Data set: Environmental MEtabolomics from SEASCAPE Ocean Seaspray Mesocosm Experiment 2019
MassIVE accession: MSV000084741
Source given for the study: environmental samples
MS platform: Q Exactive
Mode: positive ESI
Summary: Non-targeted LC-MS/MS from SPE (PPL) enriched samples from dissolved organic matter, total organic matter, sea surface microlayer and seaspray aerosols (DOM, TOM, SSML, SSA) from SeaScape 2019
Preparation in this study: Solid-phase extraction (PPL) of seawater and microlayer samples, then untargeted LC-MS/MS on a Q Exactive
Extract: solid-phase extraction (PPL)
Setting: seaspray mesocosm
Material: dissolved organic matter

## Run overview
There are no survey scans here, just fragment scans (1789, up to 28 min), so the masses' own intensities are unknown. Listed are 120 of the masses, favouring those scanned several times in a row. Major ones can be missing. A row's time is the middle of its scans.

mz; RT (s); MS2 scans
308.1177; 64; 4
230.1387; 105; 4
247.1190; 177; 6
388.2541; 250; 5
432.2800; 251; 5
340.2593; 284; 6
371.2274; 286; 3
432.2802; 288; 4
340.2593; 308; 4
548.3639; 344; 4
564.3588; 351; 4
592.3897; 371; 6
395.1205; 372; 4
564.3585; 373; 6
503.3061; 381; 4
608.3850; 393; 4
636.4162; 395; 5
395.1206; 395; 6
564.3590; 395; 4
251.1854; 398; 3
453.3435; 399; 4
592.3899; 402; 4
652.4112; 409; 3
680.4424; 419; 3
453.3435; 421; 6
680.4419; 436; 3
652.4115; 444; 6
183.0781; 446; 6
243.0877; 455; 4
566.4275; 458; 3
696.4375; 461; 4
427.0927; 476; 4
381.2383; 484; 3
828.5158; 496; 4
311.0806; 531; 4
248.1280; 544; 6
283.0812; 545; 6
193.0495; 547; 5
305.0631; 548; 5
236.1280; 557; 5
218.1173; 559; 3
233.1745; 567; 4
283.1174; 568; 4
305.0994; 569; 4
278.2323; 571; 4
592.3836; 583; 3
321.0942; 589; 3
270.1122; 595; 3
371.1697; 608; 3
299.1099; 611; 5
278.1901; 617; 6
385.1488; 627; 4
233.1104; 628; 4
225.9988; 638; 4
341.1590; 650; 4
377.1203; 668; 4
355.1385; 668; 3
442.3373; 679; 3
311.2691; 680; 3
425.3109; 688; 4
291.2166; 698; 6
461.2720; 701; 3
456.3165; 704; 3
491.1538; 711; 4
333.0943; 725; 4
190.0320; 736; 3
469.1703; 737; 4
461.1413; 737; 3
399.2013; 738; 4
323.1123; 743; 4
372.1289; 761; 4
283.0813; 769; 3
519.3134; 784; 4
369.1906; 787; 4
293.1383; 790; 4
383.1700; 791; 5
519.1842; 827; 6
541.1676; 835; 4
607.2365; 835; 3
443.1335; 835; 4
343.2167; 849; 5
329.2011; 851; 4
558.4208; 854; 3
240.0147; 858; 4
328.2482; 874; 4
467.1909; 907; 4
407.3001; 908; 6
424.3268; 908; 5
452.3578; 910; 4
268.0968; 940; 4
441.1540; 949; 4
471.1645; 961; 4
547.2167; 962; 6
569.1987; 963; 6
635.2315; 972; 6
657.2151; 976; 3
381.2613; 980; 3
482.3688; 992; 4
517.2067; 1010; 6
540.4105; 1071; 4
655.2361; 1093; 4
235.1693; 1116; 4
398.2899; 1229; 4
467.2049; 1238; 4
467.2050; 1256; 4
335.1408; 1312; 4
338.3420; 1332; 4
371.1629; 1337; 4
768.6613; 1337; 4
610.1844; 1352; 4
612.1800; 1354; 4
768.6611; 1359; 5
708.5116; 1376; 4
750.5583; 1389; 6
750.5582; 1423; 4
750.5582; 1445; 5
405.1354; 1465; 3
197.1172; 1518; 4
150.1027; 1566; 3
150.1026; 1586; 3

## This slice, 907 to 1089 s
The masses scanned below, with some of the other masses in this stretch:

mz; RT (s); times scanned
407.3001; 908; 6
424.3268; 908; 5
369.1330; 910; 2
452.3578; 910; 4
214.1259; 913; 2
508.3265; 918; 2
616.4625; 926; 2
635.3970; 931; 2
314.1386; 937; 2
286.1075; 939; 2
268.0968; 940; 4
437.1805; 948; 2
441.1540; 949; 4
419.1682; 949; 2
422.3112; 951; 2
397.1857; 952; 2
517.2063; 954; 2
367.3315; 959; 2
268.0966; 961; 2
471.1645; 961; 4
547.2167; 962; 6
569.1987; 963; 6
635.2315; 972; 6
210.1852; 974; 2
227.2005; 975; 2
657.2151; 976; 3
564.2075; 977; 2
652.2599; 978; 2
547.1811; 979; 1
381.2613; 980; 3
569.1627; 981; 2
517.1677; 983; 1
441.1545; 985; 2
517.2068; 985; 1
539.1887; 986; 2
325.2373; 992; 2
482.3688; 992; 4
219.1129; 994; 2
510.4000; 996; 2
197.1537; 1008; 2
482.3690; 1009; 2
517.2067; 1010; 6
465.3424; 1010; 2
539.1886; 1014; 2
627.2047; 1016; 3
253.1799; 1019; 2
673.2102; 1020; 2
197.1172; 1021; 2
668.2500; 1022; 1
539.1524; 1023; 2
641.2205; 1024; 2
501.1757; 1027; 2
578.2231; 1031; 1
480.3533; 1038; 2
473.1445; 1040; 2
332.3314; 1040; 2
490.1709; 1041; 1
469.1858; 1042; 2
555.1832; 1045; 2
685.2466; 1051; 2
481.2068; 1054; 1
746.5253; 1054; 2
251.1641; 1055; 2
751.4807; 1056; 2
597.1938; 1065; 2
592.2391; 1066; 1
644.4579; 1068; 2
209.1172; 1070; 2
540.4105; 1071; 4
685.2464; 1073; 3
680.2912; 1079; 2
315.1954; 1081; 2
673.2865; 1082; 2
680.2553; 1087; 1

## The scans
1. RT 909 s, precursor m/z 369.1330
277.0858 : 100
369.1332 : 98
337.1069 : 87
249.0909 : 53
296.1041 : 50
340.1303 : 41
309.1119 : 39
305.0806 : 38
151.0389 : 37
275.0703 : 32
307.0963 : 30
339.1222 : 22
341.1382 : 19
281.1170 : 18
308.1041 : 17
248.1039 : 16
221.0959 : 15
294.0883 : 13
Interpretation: C21H21O6+; most likely C21H20O6 as [M+H]+. No structure assigned.
Peaks:
  151.0389: C8H7O3+
  221.0959: C16H13O+
  248.1039: C14H16O4+•
  249.0909: C17H13O2+
  275.0703: C18H11O3+
  277.0858: C18H13O3+ (loss of C3H8O3)
  281.1170: C18H17O3+ (loss of C3H4O3)
  294.0883: C18H14O4+•
  296.1041: C18H16O4+•
  305.0806: C19H13O4+
  307.0963: C19H15O4+ (loss of C2H6O2)
  308.1041: C19H16O4+•
  309.1119: C19H17O4+ (loss of C2H4O2)
  337.1069: C20H17O5+ (loss of CH4O)
  339.1222: C20H19O5+ (loss of CH2O)
  340.1303: C20H20O5+•
  341.1382: C20H21O5+ (loss of CO)
  369.1332: precursor

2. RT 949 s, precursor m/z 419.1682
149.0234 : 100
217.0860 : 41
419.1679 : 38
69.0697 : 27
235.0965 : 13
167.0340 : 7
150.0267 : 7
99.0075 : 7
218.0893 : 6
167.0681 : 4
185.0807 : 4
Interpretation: Ion formula C20H28NaO8+; adduct and structure open. This ion alone may not settle the call.
Peaks:
  69.0697: C5H9+
  99.0075: C4H3O3+
  149.0234: C8H5O3+
  167.0340: C8H7O4+
  167.0681: C7H12NaO3+
  217.0860: C13H13O3+
  235.0965: C13H15O4+
  419.1679: precursor

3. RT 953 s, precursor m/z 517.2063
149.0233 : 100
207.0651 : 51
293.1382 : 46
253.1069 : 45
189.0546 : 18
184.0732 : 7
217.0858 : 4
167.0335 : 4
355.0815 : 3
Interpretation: C27H33O10+; most likely C27H32O10 as [M+H]+. No structure assigned.
Peaks:
  149.0233: C8H5O3+
  167.0335: C8H7O4+
  189.0546: C11H9O3+
  207.0651: C11H11O4+
  217.0858: C13H13O3+
  253.1069: C13H17O5+
  293.1382: C16H21O5+

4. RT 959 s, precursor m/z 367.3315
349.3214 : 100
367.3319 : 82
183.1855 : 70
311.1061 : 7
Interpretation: [M+H]+ of C22H42N2O2, probably 1,13-diazacyclotetracosane-2,14-dione, O=C1CCCCCCCCCCNC(=O)CCCCCCCCCCN1. Likely class: Lactams.
Chance of each structure for C22H42N2O2 [M+H]+:
  1,13-diazacyclotetracosane-2,14-dione, O=C1CCCCCCCCCCNC(=O)CCCCCCCCCCN1 (0.77)
  not listed (0.23)
Peaks:
  183.1855: C11H23N2+
  349.3214: C22H41N2O+ (loss of H2O)
  367.3319: precursor

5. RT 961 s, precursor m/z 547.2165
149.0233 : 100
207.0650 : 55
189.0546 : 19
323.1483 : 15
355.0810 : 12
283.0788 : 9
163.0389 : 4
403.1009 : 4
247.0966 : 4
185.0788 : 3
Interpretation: Tentative composition C28H35O11+.
Peaks:
  149.0233: C8H5O3+
  163.0389: C9H7O3+
  189.0546: C11H9O3+
  207.0650: C11H11O4+
  323.1483: C17H23O6+
  355.0810: C19H15O7+

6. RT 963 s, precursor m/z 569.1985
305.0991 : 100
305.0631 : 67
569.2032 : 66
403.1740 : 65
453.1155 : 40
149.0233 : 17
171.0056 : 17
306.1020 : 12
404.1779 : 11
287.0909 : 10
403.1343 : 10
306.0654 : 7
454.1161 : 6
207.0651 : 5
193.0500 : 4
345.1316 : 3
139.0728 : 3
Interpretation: Not annotated.

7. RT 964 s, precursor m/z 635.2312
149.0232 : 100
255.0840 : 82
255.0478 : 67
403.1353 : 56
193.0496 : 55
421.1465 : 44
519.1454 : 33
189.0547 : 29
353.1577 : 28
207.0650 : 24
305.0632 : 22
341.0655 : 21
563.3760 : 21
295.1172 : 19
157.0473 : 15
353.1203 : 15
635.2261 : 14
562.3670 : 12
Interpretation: Formula candidates: C29H40NaO14+ 0.42; C35H39O9S+ 0.16.

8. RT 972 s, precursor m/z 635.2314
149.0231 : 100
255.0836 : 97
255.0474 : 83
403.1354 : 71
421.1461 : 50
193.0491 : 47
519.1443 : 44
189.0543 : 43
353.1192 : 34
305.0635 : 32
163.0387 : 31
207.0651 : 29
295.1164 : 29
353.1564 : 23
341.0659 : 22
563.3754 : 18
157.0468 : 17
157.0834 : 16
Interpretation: Formula candidates: C29H40NaO14+ 0.23.

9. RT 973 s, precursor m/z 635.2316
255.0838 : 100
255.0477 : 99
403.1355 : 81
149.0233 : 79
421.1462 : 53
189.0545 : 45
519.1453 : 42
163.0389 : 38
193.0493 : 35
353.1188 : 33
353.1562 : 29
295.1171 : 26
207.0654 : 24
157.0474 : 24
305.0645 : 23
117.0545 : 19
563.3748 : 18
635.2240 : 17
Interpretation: Tentative composition C31H39O14+. This ion alone may not settle the call.

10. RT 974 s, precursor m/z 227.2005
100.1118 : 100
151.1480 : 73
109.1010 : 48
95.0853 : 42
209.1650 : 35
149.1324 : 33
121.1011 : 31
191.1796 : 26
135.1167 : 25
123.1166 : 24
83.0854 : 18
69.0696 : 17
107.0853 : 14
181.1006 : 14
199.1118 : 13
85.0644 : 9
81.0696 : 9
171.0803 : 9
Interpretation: C14H27O2+; most likely C14H26O2 as [M+H]+. No structure assigned.
Peaks:
  69.0696: C5H9+
  81.0696: C6H9+
  83.0854: C6H11+
  85.0644: C5H9O+
  95.0853: C7H11+
  107.0853: C8H11+
  109.1010: C8H13+
  121.1011: C9H13+
  123.1166: C9H15+
  149.1324: C11H17+
  151.1480: C11H19+ (loss of C3H8O2)
  191.1796: C14H23+ (loss of 2 H2O)

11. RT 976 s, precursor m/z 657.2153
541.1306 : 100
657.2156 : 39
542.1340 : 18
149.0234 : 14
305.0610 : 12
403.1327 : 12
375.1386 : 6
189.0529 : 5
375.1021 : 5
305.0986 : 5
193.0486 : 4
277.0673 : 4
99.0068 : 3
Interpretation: Tentative composition C31H38NaO14+. A better scan would help confirm this.
Peaks:
  149.0234: C8H5O3+
  189.0529: C9H10NaO3+
  193.0486: C10H9O4+
  305.0986: C14H18NaO6+
  541.1306: C25H26NaO12+
  657.2156: precursor

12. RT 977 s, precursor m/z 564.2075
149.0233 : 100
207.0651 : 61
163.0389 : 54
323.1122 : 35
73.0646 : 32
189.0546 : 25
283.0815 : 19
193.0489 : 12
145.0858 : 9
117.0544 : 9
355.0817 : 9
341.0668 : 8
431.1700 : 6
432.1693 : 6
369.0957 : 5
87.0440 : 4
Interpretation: C27H34NO12+; most likely C27H30O12 as [M+NH4]+. No structure assigned.
Peaks:
  73.0646: C4H9O+
  87.0440: C4H7O2+
  117.0544: C5H9O3+
  145.0858: C7H13O3+
  149.0233: C8H5O3+
  163.0389: C9H7O3+
  189.0546: C11H9O3+
  193.0489: C10H9O4+
  207.0651: C11H11O4+
  283.0815: C13H15O7+
  323.1122: C16H19O7+
  355.0817: C19H15O7+
  369.0957: C20H17O7+
  431.1700: C23H27O8+

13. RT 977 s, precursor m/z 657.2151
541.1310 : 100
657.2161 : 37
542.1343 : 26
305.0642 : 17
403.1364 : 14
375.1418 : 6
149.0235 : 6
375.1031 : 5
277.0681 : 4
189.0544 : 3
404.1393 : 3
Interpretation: C31H38NaO14+; most likely C31H38O14 as [M+Na]+. No structure assigned.
Peaks:
  149.0235: C8H5O3+
  305.0642: C15H13O7+
  375.1418: C18H24NaO7+
  403.1364: C19H24NaO8+
  541.1310: C25H26NaO12+
  657.2161: precursor

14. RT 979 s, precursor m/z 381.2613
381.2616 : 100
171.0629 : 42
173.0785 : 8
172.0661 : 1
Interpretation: Tentative composition C20H38NaO5+.
Peaks:
  171.0629: C6H12NaO4+
  173.0785: C6H14NaO4+
  381.2616: precursor

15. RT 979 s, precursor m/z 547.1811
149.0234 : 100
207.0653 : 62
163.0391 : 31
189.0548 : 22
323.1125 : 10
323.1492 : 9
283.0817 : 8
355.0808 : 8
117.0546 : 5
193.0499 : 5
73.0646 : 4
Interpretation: Appears at about the same time as scan 12, and together they fit one molecule, C27H30O12, as [M+NH4]+ there and [M+H]+ here. So this ion is probably C27H31O12+.
Peaks:
  73.0646: C4H9O+
  117.0546: C5H9O3+
  149.0234: C8H5O3+
  163.0391: C9H7O3+
  189.0548: C11H9O3+
  193.0499: C10H9O4+
  207.0653: C11H11O4+
  283.0817: C13H15O7+
  323.1125: C16H19O7+
  323.1492: C17H23O6+
  355.0808: C19H15O7+

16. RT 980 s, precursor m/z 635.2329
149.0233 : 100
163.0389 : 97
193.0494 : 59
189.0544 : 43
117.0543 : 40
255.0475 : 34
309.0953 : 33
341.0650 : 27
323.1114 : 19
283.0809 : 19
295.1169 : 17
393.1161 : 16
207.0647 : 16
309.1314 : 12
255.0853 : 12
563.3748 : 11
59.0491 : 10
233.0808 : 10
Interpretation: Elutes with scan 13, and together they fit one molecule, C31H38O14, as [M+Na]+ there and [M+H]+ here. So this ion is probably C31H39O14+.
Peaks:
  59.0491: C3H7O+
  117.0543: C5H9O3+
  149.0233: C8H5O3+
  163.0389: C9H7O3+
  189.0544: C11H9O3+
  193.0494: C10H9O4+
  207.0647: C11H11O4+
  233.0808: C13H13O4+
  255.0853: C12H15O6+
  283.0809: C13H15O7+
  295.1169: C15H19O6+
  323.1114: C16H19O7+
  341.0650: C18H13O7+

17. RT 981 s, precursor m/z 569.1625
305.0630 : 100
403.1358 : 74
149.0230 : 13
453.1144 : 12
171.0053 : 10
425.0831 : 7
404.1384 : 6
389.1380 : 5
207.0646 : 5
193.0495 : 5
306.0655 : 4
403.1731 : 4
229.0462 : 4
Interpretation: Comes out with scan 12, and together they fit one molecule, C27H30O12, as [M+NH4]+ there and [M+Na]+ here. That would make the ion C27H30NaO12+.
Peaks:
  149.0230: C8H5O3+
  193.0495: C10H9O4+
  207.0646: C11H11O4+
  305.0630: C13H14NaO7+
  389.1380: C24H21O5+
  403.1358: C19H24NaO8+
  425.0831: C20H18NaO9+
  453.1144: C22H22NaO9+

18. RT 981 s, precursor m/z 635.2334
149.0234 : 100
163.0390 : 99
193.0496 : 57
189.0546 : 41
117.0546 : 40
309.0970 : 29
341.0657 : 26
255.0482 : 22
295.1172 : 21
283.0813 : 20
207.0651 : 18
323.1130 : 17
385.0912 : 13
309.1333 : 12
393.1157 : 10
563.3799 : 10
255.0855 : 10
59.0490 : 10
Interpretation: Elutes with scan 13, and the two masses fit one molecule, C31H38O14, as [M+Na]+ there and [M+H]+ here. The ion is then C31H39O14+.
Peaks:
  59.0490: C3H7O+
  117.0546: C5H9O3+
  149.0234: C8H5O3+
  163.0390: C9H7O3+
  189.0546: C11H9O3+
  193.0496: C10H9O4+
  207.0651: C11H11O4+
  255.0855: C12H15O6+
  283.0813: C13H15O7+
  295.1172: C15H19O6+
  309.0970: C15H17O7+
  309.1333: C16H21O6+
  323.1130: C16H19O7+
  341.0657: C18H13O7+
  385.0912: C20H17O8+

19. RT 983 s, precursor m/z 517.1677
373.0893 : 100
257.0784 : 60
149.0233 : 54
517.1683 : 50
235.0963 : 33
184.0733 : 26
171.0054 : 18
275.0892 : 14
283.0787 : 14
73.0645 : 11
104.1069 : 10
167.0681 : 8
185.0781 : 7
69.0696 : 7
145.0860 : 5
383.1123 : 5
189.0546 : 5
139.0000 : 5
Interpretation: C24H30NaO11+; most likely C24H30O11 as [M+Na]+. No structure assigned. Likely class: Carboxylic acids and derivatives.
Peaks:
  69.0696: C5H9+
  73.0645: C4H9O+
  139.0000: C4H4NaO4+
  145.0860: C7H13O3+
  149.0233: C8H5O3+
  167.0681: C7H12NaO3+
  189.0546: C11H9O3+
  235.0963: C13H15O4+
  257.0784: C13H14NaO4+
  275.0892: C13H16NaO5+
  283.0787: C11H16NaO7+
  373.0893: C17H18NaO8+
  383.1123: C21H19O7+
  517.1683: precursor

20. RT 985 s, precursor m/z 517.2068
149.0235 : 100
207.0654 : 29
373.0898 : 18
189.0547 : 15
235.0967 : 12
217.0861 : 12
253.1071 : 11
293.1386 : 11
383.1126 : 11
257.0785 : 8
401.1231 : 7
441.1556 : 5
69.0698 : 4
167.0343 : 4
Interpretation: C27H33O10+; most likely C27H32O10 as [M+H]+. No structure assigned.
Peaks:
  149.0235: C8H5O3+
  189.0547: C11H9O3+
  207.0654: C11H11O4+
  217.0861: C13H13O3+
  235.0967: C13H15O4+
  253.1071: C13H17O5+
  293.1386: C16H21O5+
  383.1126: C21H19O7+
  401.1231: C21H21O8+

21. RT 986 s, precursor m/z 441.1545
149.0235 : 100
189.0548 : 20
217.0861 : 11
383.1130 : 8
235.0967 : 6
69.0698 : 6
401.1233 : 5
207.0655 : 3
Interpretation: [M+H]+ of C24H24O8; a weak lead is pharacine, O=C1OCCCCOC(=O)c2ccc(cc2)C(=O)OCCCCOC(=O)c2ccc1cc2 or something close to it. Likely class: Benzene and substituted derivatives.
Peaks:
  69.0698: C5H9+
  149.0235: C8H5O3+
  189.0548: C11H9O3+
  217.0861: C13H13O3+
  235.0967: C13H15O4+
  383.1130: C21H19O7+ (loss of C3H6O)
  401.1233: C21H21O8+ (loss of C3H4)

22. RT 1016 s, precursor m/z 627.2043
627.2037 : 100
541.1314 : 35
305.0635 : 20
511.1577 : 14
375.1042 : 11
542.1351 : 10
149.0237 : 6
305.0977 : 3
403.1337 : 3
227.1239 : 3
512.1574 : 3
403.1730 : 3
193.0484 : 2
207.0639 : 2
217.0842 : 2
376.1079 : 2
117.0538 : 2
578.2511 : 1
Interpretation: C30H36NaO13+; most likely C30H36O13 as [M+Na]+. No structure assigned. Likely class: Carboxylic acids and derivatives.
Peaks:
  117.0538: C5H9O3+
  149.0237: C8H5O3+
  193.0484: C10H9O4+
  217.0842: C11H14NaO3+
  305.0635: C13H14NaO7+
  375.1042: C17H20NaO8+
  403.1730: C20H28NaO7+
  541.1314: C25H26NaO12+ (loss of C5H10O)
  627.2037: precursor

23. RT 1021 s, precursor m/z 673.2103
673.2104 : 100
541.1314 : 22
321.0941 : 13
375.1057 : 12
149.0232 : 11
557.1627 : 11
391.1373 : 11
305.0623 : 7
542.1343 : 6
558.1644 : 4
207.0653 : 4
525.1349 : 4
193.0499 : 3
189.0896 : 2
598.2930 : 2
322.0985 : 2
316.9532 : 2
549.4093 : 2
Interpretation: C31H38NaO15+; most likely C31H38O15 as [M+Na]+. No structure assigned.
Peaks:
  149.0232: C8H5O3+
  193.0499: C10H9O4+
  207.0653: C11H11O4+
  305.0623: C13H14NaO7+
  321.0941: C14H18NaO7+
  375.1057: C17H20NaO8+
  525.1349: C25H26NaO11+
  541.1314: C25H26NaO12+
  557.1627: C26H30NaO12+
  673.2104: precursor

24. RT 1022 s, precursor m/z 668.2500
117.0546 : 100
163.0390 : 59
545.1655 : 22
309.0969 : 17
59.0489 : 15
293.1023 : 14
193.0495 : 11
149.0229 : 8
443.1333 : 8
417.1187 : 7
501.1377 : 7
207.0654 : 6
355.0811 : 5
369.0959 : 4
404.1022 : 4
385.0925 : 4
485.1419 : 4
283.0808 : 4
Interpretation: Small ions: 117.0546 C5H9O3+, 59.0489 C3H7O+.

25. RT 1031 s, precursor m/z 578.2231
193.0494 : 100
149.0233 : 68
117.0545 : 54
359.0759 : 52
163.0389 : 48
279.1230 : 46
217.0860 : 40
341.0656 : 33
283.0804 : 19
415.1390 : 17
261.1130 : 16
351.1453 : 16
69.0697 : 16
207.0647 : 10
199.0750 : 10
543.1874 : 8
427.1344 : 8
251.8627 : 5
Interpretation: C28H36NO12+; most likely C28H32O12 as [M+NH4]+. No structure assigned.
Peaks:
  69.0697: C5H9+
  117.0545: C5H9O3+
  149.0233: C8H5O3+
  163.0389: C9H7O3+
  193.0494: C10H9O4+
  199.0750: C13H11O2+
  207.0647: C11H11O4+
  217.0860: C13H13O3+
  279.1230: C15H19O5+
  283.0804: C13H15O7+
  341.0656: C18H13O7+
  351.1453: C21H21NO4+•
  359.0759: C18H15O8+
  415.1390: C22H23O8+
  543.1874: C28H31O11+ (loss of H2O + NH3)

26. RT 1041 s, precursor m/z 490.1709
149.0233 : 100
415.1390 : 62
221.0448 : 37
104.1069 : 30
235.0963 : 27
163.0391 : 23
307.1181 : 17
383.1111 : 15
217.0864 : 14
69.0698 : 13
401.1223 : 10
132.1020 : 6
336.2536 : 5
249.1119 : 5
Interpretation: Tentative composition C24H28NO10+.
Peaks:
  69.0698: C5H9+
  149.0233: C8H5O3+
  163.0391: C9H7O3+
  217.0864: C13H13O3+
  221.0448: C11H9O5+
  235.0963: C13H15O4+
  249.1119: C14H17O4+
  307.1181: C16H19O6+
  383.1111: C21H19O7+
  401.1223: C21H21O8+ (loss of C3H7NO2)
  415.1390: C22H23O8+ (loss of C2H5NO2)

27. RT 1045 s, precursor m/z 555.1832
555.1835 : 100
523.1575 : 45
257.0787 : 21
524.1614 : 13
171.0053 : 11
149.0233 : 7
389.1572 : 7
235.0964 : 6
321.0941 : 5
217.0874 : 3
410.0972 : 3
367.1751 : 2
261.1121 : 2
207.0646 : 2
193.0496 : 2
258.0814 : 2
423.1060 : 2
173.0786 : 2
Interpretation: C27H32NaO11+; most likely C27H32O11 as [M+Na]+. No structure assigned.
Peaks:
  149.0233: C8H5O3+
  173.0786: C6H14NaO4+
  193.0496: C10H9O4+
  207.0646: C11H11O4+
  235.0964: C13H15O4+
  257.0787: C13H14NaO4+
  261.1121: C15H17O4+
  321.0941: C14H18NaO7+
  367.1751: C19H27O7+
  389.1572: C19H26NaO7+
  423.1060: C21H20NaO8+
  523.1575: C26H28NaO10+ (loss of CH4O)
  555.1835: precursor

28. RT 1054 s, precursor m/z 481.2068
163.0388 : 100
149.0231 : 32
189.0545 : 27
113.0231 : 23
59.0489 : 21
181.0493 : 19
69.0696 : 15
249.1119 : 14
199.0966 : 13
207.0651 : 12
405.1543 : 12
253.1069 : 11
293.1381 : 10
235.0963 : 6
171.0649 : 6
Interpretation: C24H33O10+; most likely C24H32O10 as [M+H]+. No structure assigned.
Peaks:
  59.0489: C3H7O+
  69.0696: C5H9+
  113.0231: C5H5O3+
  149.0231: C8H5O3+
  163.0388: C9H7O3+
  171.0649: C8H11O4+
  181.0493: C9H9O4+
  189.0545: C11H9O3+
  199.0966: C10H15O4+
  207.0651: C11H11O4+
  235.0963: C13H15O4+
  249.1119: C14H17O4+
  253.1069: C13H17O5+
  293.1381: C16H21O5+
  405.1543: C21H25O8+ (loss of C3H8O2)

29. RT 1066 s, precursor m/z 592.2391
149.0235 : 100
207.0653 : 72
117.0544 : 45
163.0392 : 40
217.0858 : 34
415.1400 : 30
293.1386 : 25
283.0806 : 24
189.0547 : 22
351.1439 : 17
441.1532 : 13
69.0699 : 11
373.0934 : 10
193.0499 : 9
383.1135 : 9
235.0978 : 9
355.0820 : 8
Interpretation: C29H38NO12+; most likely C29H34O12 as [M+NH4]+. No structure assigned.
Peaks:
  69.0699: C5H9+
  117.0544: C5H9O3+
  149.0235: C8H5O3+
  163.0392: C9H7O3+
  189.0547: C11H9O3+
  193.0499: C10H9O4+
  207.0653: C11H11O4+
  217.0858: C13H13O3+
  283.0806: C13H15O7+
  293.1386: C16H21O5+
  351.1439: C18H23O7+
  355.0820: C19H15O7+
  383.1135: C21H19O7+
  441.1532: C24H25O8+

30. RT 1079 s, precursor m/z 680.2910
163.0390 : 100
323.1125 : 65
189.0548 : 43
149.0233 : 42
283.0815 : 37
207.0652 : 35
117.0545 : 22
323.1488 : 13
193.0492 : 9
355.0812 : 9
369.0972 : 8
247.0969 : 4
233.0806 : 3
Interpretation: C33H46NO14+; most likely C33H42O14 as [M+NH4]+. No structure assigned.
Peaks:
  117.0545: C5H9O3+
  149.0233: C8H5O3+
  163.0390: C9H7O3+
  189.0548: C11H9O3+
  193.0492: C10H9O4+
  207.0652: C11H11O4+
  283.0815: C13H15O7+
  323.1125: C16H19O7+
  323.1488: C17H23O6+
  355.0812: C19H15O7+
  369.0972: C20H17O7+

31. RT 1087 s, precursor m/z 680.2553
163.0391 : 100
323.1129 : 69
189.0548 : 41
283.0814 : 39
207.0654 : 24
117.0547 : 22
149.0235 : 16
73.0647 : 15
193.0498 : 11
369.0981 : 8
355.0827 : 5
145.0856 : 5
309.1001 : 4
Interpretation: Formula candidates: C32H42NO15+ 0.60. Under C32H42NO15+: fragments: 323.1129 C16H19O7+, 283.0814 C13H15O7+, 207.0654 C11H11O4+, 193.0498 C10H9O4+, 189.0548 C11H9O3+, 163.0391 C9H7O3+, 149.0235 C8H5O3+, 145.0856 C7H13O3+, 117.0547 C5H9O3+, 73.0647 C4H9O+.

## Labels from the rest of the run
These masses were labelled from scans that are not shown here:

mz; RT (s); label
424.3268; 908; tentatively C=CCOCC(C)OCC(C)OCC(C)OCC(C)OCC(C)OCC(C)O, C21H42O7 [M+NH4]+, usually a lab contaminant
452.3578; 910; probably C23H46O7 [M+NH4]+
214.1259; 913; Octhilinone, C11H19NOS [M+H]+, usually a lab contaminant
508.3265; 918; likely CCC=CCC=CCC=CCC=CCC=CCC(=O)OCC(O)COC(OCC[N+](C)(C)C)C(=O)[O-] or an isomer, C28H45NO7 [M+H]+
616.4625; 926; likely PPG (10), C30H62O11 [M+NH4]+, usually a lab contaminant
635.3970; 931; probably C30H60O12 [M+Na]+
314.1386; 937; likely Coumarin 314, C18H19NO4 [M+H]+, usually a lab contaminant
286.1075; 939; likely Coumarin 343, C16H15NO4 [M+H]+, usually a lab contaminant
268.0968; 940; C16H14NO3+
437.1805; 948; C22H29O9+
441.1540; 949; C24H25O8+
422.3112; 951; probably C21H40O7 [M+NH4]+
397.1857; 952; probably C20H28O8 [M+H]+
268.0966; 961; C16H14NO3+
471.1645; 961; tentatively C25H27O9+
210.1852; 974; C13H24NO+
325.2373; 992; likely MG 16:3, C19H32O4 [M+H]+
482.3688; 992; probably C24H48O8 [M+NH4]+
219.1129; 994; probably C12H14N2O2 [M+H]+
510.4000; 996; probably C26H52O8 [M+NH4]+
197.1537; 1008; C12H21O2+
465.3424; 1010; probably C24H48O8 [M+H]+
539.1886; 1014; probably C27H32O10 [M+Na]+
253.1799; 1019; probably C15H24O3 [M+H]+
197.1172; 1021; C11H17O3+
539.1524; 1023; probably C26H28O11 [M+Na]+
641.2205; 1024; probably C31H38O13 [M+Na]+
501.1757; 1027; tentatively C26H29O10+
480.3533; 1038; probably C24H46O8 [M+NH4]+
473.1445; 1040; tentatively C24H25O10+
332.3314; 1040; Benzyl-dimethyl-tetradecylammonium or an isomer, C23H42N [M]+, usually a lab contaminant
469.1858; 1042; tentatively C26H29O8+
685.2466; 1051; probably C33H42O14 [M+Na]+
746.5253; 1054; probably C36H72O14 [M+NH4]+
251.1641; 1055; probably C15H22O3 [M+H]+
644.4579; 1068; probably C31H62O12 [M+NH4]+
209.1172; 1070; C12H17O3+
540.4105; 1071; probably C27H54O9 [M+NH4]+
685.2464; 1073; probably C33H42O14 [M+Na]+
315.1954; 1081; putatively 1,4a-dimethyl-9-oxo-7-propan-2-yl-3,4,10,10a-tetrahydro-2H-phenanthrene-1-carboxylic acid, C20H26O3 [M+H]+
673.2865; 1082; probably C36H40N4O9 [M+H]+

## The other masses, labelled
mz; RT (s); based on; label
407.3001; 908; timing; probably [M+H]+ of the molecule that gives 424.3268 (tentatively C=CCOCC(C)OCC(C)OCC(C)OCC(C)OCC(C)OCC(C)O), usually a lab contaminant
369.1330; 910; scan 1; probably C21H20O6 [M+H]+
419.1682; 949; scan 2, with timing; probably [M+Na]+ of the molecule that gives 397.1857 (C20H28O8)
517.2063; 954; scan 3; probably C27H32O10 [M+H]+
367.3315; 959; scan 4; likely 1,13-diazacyclotetracosane-2,14-dione, C22H42N2O2 [M+H]+, usually a lab contaminant
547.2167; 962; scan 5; tentatively C28H35O11+
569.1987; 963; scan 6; unassigned
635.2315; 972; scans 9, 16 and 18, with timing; probably [M+H]+ of the molecule that gives 657.2151 (C31H38O14)
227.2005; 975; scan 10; probably C14H26O2 [M+H]+
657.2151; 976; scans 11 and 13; probably C31H38O14 [M+Na]+
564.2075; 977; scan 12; probably C27H30O12 [M+NH4]+
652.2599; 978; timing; probably [M+NH4]+ of the molecule that gives 657.2151 (C31H38O14)
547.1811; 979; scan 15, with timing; probably [M+H]+ of the molecule that gives 564.2075 (C27H30O12)
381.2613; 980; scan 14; tentatively C20H38NaO5+
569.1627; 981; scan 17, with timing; probably [M+Na]+ of the molecule that gives 564.2075 (C27H30O12)
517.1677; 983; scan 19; probably C24H30O11 [M+Na]+
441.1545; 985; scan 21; tentatively pharacine or an isomer, C24H24O8 [M+H]+, usually a lab contaminant
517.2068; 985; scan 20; probably C27H32O10 [M+H]+
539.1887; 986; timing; probably [M+Na]+ of the molecule that gives 517.2068 (C27H32O10)
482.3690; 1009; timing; probably [M+NH4]+ of the molecule that gives 465.3424 (C24H48O8)
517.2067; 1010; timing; probably [M+H]+ of the molecule that gives 539.1886 (C27H32O10)
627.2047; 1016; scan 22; probably C30H36O13 [M+Na]+
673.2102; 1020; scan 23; probably C31H38O15 [M+Na]+
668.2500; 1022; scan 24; unassigned
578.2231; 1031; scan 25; probably C28H32O12 [M+NH4]+
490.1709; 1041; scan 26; tentatively C24H28NO10+
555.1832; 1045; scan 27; probably C27H32O11 [M+Na]+
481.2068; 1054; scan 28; probably C24H32O10 [M+H]+
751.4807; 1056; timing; probably [M+Na]+ of the molecule that gives 746.5253 (C36H72O14)
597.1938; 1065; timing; probably [M+Na]+ of the molecule that gives 592.2391 (C29H34O12)
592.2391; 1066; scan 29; probably C29H34O12 [M+NH4]+
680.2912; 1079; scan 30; probably C33H42O14 [M+NH4]+
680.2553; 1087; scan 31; unassigned

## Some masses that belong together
- At 908 s, 2 masses probably come from one molecule, tentatively C=CCOCC(C)OCC(C)OCC(C)OCC(C)OCC(C)OCC(C)O (C21H42O7), usually a lab contaminant: 424.3268 [M+NH4]+ and 407.3001 [M+H]+.
- At 952 s, 2 masses probably come from one molecule, C20H28O8: 397.1857 [M+H]+ and 419.1682 [M+Na]+.
- At 976 s, 3 masses probably come from one molecule, C31H38O14: 657.2151 [M+Na]+, 635.2315 [M+H]+ and 652.2599 [M+NH4]+.
- At 977 s, 3 masses probably come from one molecule, C27H30O12: 564.2075 [M+NH4]+, 547.1811 [M+H]+ and 569.1627 [M+Na]+.
- At 985 s, 2 masses probably come from one molecule, C27H32O10: 517.2068 [M+H]+ and 539.1887 [M+Na]+.
- At 1010 s, 2 masses probably come from one molecule, C24H48O8: 465.3424 [M+H]+ and 482.3690 [M+NH4]+.
- At 1014 s, 2 masses probably come from one molecule, C27H32O10: 539.1886 [M+Na]+ and 517.2067 [M+H]+.
- At 1054 s, 2 masses probably come from one molecule, C36H72O14: 746.5253 [M+NH4]+ and 751.4807 [M+Na]+.
- At 1066 s, 2 masses probably come from one molecule, C29H34O12: 592.2391 [M+NH4]+ and 597.1938 [M+Na]+.